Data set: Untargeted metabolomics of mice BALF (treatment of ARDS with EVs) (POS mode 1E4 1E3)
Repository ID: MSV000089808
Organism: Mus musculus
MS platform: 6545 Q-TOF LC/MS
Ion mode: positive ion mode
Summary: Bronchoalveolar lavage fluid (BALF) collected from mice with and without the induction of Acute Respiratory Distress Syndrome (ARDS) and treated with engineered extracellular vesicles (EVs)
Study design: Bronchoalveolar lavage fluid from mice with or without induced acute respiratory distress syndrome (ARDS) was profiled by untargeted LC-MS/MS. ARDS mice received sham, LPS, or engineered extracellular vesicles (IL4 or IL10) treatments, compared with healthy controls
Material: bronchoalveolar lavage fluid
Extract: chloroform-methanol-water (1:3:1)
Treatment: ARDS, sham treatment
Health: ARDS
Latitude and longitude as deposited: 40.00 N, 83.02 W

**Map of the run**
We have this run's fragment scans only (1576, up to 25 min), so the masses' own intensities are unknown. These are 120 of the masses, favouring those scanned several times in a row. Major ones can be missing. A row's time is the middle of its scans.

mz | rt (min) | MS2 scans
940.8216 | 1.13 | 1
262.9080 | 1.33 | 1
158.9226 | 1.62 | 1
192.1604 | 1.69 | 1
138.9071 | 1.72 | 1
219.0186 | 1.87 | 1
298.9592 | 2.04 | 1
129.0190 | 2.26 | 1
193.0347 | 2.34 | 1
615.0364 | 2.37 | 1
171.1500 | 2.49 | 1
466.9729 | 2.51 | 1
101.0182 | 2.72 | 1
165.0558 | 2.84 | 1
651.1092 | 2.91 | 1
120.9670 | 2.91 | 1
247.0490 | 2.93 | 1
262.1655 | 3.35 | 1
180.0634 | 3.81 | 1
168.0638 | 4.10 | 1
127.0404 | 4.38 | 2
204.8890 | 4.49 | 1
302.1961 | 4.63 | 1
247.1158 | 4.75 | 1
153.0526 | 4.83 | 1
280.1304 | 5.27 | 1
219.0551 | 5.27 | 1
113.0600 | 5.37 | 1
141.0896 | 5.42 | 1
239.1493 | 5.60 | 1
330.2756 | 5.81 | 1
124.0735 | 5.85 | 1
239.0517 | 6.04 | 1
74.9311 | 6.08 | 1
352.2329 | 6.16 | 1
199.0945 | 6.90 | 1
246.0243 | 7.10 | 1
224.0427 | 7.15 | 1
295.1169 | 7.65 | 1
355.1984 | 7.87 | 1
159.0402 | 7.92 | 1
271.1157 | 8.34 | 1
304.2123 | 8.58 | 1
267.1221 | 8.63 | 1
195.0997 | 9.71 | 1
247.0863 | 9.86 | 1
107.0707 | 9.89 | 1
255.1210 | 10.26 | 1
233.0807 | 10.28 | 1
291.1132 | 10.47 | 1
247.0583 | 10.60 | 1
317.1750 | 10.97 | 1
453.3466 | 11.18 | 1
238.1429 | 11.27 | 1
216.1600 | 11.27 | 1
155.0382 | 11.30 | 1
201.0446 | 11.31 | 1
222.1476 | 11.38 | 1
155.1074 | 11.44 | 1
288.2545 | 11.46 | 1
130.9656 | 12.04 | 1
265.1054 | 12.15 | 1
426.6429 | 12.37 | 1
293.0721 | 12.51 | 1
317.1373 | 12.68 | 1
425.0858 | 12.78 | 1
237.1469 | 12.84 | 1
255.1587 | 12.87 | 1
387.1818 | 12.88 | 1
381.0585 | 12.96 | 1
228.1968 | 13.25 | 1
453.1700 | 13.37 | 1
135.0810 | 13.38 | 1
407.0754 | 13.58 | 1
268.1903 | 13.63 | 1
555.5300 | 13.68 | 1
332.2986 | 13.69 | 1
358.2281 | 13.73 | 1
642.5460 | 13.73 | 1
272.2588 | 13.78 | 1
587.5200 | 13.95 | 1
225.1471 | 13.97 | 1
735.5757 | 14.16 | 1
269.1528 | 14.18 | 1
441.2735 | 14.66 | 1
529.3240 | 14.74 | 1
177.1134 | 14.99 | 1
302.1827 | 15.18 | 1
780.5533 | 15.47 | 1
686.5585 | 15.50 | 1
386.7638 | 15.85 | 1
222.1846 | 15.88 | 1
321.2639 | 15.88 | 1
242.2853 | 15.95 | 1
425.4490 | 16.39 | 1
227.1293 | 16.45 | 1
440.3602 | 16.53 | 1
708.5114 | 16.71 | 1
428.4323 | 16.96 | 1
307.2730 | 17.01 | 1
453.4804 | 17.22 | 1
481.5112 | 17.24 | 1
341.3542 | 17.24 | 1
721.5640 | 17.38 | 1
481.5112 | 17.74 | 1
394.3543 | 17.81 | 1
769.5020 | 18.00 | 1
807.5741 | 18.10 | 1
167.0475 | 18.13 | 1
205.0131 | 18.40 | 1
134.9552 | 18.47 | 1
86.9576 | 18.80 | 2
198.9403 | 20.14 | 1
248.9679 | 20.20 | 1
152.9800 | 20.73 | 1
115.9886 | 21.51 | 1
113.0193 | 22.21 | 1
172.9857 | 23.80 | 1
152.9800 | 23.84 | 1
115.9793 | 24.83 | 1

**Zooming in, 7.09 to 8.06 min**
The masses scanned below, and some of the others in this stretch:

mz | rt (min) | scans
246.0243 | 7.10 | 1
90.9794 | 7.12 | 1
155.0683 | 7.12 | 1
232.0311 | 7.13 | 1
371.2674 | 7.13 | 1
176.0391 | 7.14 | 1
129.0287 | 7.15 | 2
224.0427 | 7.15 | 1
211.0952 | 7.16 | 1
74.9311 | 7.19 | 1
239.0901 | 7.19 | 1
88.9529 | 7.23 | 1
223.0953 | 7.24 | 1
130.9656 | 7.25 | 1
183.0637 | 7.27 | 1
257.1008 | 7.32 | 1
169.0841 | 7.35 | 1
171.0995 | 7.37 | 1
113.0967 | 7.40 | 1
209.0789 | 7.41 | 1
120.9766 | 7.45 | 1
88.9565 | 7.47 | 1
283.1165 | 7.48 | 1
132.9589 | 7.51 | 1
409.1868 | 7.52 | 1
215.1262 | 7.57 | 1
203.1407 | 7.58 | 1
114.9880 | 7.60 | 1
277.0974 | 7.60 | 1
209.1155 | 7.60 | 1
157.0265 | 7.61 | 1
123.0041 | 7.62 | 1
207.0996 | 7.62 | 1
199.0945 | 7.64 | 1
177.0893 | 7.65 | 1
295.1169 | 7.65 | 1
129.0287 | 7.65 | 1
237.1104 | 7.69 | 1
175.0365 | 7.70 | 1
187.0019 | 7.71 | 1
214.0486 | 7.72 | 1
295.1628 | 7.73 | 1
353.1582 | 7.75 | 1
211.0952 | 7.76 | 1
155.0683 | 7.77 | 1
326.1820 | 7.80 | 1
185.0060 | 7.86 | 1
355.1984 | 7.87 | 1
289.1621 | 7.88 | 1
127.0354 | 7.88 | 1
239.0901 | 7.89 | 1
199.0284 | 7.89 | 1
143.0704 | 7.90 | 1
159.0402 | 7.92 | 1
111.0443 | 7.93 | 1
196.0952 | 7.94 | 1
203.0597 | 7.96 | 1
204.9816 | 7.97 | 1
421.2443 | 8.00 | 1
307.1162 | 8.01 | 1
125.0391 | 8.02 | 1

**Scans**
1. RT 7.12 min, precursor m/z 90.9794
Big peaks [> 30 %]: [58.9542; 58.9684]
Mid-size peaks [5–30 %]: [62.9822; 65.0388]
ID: Likely inorganic or metal-containing ion. Confidence 0.80.

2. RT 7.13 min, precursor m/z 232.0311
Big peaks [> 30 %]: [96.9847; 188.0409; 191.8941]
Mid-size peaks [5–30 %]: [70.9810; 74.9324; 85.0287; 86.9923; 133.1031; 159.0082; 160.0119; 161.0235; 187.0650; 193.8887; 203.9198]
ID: Neutral losses: CO2 to 188.0409.

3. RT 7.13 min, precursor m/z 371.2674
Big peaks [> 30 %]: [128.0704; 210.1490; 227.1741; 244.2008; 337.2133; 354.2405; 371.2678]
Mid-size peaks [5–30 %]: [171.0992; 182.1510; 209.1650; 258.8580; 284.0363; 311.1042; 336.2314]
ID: Tentative composition C18H35N4O4+.

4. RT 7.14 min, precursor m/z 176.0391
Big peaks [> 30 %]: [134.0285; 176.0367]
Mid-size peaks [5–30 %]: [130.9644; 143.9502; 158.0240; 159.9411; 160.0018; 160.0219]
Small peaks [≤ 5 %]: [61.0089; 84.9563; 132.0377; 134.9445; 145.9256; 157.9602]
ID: Tentative composition C6H10NO3S+. This scan alone may not settle the call.

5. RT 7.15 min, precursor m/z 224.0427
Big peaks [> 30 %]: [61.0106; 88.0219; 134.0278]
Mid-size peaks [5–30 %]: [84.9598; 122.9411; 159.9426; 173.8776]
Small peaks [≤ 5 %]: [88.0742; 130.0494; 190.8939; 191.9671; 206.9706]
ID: Tentative composition C7H14NO3S2+. The call may need more than this one scan. Confidence 0.83.
Possible structures for C7H13NO3S2 [M+H]+ (probability): 2-acetamido-3-(methylsulfanylmethylsulfanyl)propanoic acid, CSCSCC(NC(C)=O)C(=O)O, p=0.47 | something else, p=0.53
Fragment ions: 61.0106: C2H5S+ | 88.0219: C3H6NS+ | 130.0494: C5H8NO3+ | 134.0278: C4H8NO2S+

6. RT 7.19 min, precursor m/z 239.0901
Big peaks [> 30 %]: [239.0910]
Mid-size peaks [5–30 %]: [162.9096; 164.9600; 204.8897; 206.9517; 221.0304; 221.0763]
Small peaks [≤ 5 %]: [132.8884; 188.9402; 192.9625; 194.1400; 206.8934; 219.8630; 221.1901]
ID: No confident match or formula.

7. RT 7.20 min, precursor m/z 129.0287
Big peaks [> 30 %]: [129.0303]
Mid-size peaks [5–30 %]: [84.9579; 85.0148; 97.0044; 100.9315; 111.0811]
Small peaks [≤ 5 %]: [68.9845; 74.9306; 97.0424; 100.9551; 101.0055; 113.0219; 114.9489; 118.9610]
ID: Likely inorganic or metal-containing ion. This scan alone may not settle the call. Confidence 0.78.

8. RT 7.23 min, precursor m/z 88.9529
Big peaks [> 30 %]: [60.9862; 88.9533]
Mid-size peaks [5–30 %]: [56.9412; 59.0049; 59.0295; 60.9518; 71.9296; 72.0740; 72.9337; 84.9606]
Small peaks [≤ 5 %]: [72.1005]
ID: Likely inorganic or metal-containing ion. Confidence 0.80.

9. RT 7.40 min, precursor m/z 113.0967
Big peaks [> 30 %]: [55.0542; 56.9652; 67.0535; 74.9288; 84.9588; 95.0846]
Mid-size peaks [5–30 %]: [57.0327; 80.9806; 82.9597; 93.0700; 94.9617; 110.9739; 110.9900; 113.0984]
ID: Likely formula C7H12O ([M+H]+, ion C7H13O+).

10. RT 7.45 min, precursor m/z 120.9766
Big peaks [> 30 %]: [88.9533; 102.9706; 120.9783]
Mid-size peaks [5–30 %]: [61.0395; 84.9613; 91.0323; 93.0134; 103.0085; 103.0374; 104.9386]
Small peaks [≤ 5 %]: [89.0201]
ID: Likely inorganic or metal-containing ion. Confidence 0.80.

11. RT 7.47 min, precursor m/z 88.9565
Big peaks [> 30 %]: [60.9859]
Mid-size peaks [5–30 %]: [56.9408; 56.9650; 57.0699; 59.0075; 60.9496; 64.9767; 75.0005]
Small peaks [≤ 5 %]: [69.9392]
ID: Likely inorganic or metal-containing ion. Confidence 0.80.

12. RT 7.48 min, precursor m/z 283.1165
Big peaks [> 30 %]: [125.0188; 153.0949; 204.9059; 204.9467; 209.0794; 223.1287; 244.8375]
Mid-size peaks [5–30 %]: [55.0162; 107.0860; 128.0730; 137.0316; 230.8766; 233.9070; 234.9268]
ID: Tentative composition C12H20NaO6+. Some main peaks are unassigned, so the spectrum may be mixed.

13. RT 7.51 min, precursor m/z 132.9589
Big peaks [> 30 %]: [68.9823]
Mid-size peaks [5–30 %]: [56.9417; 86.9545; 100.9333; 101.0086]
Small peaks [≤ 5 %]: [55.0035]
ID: Likely inorganic or metal-containing ion. Confidence 0.80.

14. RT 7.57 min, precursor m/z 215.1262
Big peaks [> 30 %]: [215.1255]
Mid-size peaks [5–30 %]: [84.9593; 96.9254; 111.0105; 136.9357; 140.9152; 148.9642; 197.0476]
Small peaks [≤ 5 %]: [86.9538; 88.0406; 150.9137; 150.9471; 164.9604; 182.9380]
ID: Tentative composition C9H20NaO4+. Another ion of the same compound would help confirm this.

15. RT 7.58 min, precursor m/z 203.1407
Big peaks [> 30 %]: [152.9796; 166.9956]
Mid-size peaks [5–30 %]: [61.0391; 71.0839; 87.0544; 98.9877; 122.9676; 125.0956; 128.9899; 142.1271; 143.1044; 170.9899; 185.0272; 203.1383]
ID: Tentative composition C9H19N2O3+. This scan alone may not settle the call. Some main peaks are unassigned, so the spectrum may be mixed.

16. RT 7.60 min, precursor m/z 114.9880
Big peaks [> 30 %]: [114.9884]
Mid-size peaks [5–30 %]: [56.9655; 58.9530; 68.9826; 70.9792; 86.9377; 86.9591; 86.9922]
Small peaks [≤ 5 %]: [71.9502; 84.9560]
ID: Likely inorganic or metal-containing ion. Confidence 0.80.

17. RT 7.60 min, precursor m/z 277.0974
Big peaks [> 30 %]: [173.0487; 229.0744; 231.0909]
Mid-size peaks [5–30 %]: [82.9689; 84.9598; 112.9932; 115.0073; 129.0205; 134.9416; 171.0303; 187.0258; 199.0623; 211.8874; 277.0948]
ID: Reads as calcium adduct ion (CaC10H21O6+). Confidence 0.79.

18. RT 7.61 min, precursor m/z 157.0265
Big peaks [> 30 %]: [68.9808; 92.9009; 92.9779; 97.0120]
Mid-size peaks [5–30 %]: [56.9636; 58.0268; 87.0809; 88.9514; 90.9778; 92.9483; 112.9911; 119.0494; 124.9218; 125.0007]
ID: Neutral losses: CH4O to 125.0007.

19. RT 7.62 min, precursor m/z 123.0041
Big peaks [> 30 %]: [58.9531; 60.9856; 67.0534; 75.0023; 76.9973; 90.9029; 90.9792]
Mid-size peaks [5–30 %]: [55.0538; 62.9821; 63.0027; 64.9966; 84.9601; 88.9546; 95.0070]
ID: Neutral losses: CH2O2 to 76.9973, C2H4O2 to 62.9821.

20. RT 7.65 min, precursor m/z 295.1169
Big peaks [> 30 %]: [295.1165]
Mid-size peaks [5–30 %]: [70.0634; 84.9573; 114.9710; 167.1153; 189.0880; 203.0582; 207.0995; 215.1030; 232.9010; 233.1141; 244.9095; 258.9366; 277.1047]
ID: Neutral losses: H2O to 277.1047.

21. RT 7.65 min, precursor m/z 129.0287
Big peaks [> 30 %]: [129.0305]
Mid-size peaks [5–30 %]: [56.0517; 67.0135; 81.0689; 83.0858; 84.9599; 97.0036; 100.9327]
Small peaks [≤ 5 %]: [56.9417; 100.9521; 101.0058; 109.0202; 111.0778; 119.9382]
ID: Likely inorganic or metal-containing ion. This scan alone may not settle the call. Confidence 0.78.

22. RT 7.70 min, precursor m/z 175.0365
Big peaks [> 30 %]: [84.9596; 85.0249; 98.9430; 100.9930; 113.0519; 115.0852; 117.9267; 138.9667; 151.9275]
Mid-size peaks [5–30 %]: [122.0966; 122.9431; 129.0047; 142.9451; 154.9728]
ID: Likely inorganic or metal-containing ion. Confidence 0.65.

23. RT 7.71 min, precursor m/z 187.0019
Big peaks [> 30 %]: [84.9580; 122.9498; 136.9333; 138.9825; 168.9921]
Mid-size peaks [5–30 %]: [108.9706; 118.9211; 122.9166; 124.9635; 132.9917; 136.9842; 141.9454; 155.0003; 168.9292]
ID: Likely inorganic or metal-containing ion. Confidence 0.65.

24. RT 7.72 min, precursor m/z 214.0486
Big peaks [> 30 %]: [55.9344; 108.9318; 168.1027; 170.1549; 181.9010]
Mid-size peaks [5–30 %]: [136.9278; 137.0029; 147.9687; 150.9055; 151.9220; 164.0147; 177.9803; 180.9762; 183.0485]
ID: Not annotated.

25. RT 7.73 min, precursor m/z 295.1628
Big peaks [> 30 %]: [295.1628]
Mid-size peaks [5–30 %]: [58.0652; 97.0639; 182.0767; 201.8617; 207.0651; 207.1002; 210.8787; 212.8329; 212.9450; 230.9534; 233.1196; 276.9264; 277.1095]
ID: Unknown.

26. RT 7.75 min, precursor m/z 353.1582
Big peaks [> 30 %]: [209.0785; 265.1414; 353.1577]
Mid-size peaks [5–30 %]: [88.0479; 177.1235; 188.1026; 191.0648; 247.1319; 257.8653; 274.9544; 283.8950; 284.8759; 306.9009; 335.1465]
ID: Neutral losses: H2O to 335.1465.

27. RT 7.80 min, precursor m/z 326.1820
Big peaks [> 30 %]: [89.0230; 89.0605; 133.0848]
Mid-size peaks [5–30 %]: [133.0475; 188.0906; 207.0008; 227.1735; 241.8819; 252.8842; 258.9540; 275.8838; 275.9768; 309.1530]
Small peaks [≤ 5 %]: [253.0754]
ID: No annotation.

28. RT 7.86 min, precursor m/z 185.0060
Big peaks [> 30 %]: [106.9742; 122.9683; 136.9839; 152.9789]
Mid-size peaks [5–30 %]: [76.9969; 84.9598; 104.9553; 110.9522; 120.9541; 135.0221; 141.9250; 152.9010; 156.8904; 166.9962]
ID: Likely inorganic or metal-containing ion. Confidence 0.80.

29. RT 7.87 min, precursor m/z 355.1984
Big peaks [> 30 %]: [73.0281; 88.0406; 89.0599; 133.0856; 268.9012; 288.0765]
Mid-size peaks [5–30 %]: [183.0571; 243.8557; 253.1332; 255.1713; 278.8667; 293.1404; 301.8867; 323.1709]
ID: Tentative composition C15H31O9+. Some main peaks are unassigned, so the spectrum may be mixed.

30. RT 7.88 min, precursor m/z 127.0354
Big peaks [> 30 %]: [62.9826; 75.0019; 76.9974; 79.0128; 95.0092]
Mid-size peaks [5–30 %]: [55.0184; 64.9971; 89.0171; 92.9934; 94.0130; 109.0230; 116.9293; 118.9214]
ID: Reads as magnesium adduct ion (MgC3H7N2O2+). Confidence 0.71.

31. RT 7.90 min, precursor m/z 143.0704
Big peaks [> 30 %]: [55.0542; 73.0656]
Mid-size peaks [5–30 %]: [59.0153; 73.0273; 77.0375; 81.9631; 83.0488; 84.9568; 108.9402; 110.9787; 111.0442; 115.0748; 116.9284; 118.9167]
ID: Likely formula C7H10O3 ([M+H]+, ion C7H11O3+). Confidence 0.74.
Fragment ions: 55.0542: C4H7+ | 73.0656: C4H9O+ | 83.0488: C5H7O+ | 111.0442: C6H7O2+ | 115.0748: C6H11O2+

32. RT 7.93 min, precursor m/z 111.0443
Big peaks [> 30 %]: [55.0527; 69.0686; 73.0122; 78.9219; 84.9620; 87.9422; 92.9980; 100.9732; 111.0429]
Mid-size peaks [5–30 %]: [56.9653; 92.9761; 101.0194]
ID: Tentative composition C6H7O2+. Possibly formed in the source. Some main peaks are unassigned, so the spectrum may be mixed.

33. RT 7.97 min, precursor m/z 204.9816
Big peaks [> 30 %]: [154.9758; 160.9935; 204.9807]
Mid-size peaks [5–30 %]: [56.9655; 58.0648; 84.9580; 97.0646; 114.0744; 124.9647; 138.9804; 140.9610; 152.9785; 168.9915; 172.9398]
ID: Likely inorganic or metal-containing ion. Confidence 0.80.

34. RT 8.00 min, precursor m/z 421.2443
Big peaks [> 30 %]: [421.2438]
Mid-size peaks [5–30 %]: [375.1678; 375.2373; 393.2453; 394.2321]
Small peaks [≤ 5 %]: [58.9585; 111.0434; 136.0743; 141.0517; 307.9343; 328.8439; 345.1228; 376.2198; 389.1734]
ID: Neutral losses: HCN to 394.2321, CH2O2 to 375.2373.

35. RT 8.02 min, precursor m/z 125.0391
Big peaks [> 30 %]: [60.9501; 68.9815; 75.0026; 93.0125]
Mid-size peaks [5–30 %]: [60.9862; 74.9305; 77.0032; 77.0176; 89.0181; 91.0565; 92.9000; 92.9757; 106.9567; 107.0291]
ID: Reads as aluminium adduct ion (AlC2H10O4+). Confidence 0.68.

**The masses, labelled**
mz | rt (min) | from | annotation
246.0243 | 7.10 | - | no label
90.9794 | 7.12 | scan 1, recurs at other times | probably an inorganic or metal-containing ion (perhaps background, or a peak's tail)
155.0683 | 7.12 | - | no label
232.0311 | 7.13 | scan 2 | no label
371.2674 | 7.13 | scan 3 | tentatively C18H35N4O4+
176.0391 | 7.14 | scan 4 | tentatively C6H10NO3S+
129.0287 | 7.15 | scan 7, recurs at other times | probably an inorganic or metal-containing ion (perhaps background, or a peak's tail)
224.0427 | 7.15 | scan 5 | tentatively C7H14NO3S2+
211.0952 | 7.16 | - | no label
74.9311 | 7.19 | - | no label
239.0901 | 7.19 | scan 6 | no label
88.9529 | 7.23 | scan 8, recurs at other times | probably an inorganic or metal-containing ion (perhaps background, or a peak's tail)
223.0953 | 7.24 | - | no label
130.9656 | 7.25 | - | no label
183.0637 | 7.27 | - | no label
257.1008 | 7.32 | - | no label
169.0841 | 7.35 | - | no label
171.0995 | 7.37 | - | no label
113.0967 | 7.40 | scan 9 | probably C7H12O [M+H]+
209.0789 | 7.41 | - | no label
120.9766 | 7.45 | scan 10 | probably an inorganic or metal-containing ion
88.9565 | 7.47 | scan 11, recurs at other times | probably an inorganic or metal-containing ion (perhaps background, or a peak's tail)
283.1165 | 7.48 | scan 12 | tentatively C12H20NaO6+ (the spectrum may be mixed)
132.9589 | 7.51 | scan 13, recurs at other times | probably an inorganic or metal-containing ion (perhaps background, or a peak's tail)
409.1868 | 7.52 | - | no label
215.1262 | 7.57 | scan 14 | tentatively C9H20NaO4+
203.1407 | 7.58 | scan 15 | tentatively C9H19N2O3+ (the spectrum may be mixed)
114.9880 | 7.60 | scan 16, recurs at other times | probably an inorganic or metal-containing ion (perhaps background, or a peak's tail)
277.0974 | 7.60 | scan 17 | probably a calcium adduct ion
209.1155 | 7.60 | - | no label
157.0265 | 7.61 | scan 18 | no label
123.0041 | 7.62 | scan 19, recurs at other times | no label (perhaps background, or a peak's tail)
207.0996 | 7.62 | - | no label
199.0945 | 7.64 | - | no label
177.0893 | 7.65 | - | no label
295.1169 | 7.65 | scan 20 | no label
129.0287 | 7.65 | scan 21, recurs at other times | probably an inorganic or metal-containing ion (perhaps background, or a peak's tail)
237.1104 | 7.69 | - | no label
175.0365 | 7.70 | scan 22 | probably an inorganic or metal-containing ion
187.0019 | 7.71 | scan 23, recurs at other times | probably an inorganic or metal-containing ion (perhaps background, or a peak's tail)
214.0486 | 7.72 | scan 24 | no label
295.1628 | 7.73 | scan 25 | no label
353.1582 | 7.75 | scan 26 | no label
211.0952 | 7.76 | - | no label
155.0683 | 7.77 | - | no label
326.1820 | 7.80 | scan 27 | no label
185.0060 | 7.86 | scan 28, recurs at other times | probably an inorganic or metal-containing ion (perhaps background, or a peak's tail)
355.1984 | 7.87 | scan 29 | tentatively C15H31O9+ (the spectrum may be mixed)
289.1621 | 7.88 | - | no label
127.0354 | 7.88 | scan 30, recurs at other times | probably a magnesium adduct ion (perhaps background, or a peak's tail)
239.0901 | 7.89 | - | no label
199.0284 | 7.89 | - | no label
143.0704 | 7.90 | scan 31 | probably C7H10O3 [M+H]+
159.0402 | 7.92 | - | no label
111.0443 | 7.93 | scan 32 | tentatively C6H7O2+ (the spectrum may be mixed)
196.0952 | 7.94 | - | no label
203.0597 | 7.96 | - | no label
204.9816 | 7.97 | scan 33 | probably an inorganic or metal-containing ion
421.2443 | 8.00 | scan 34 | no label
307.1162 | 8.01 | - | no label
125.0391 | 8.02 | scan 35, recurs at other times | probably an aluminium adduct ion (perhaps background, or a peak's tail)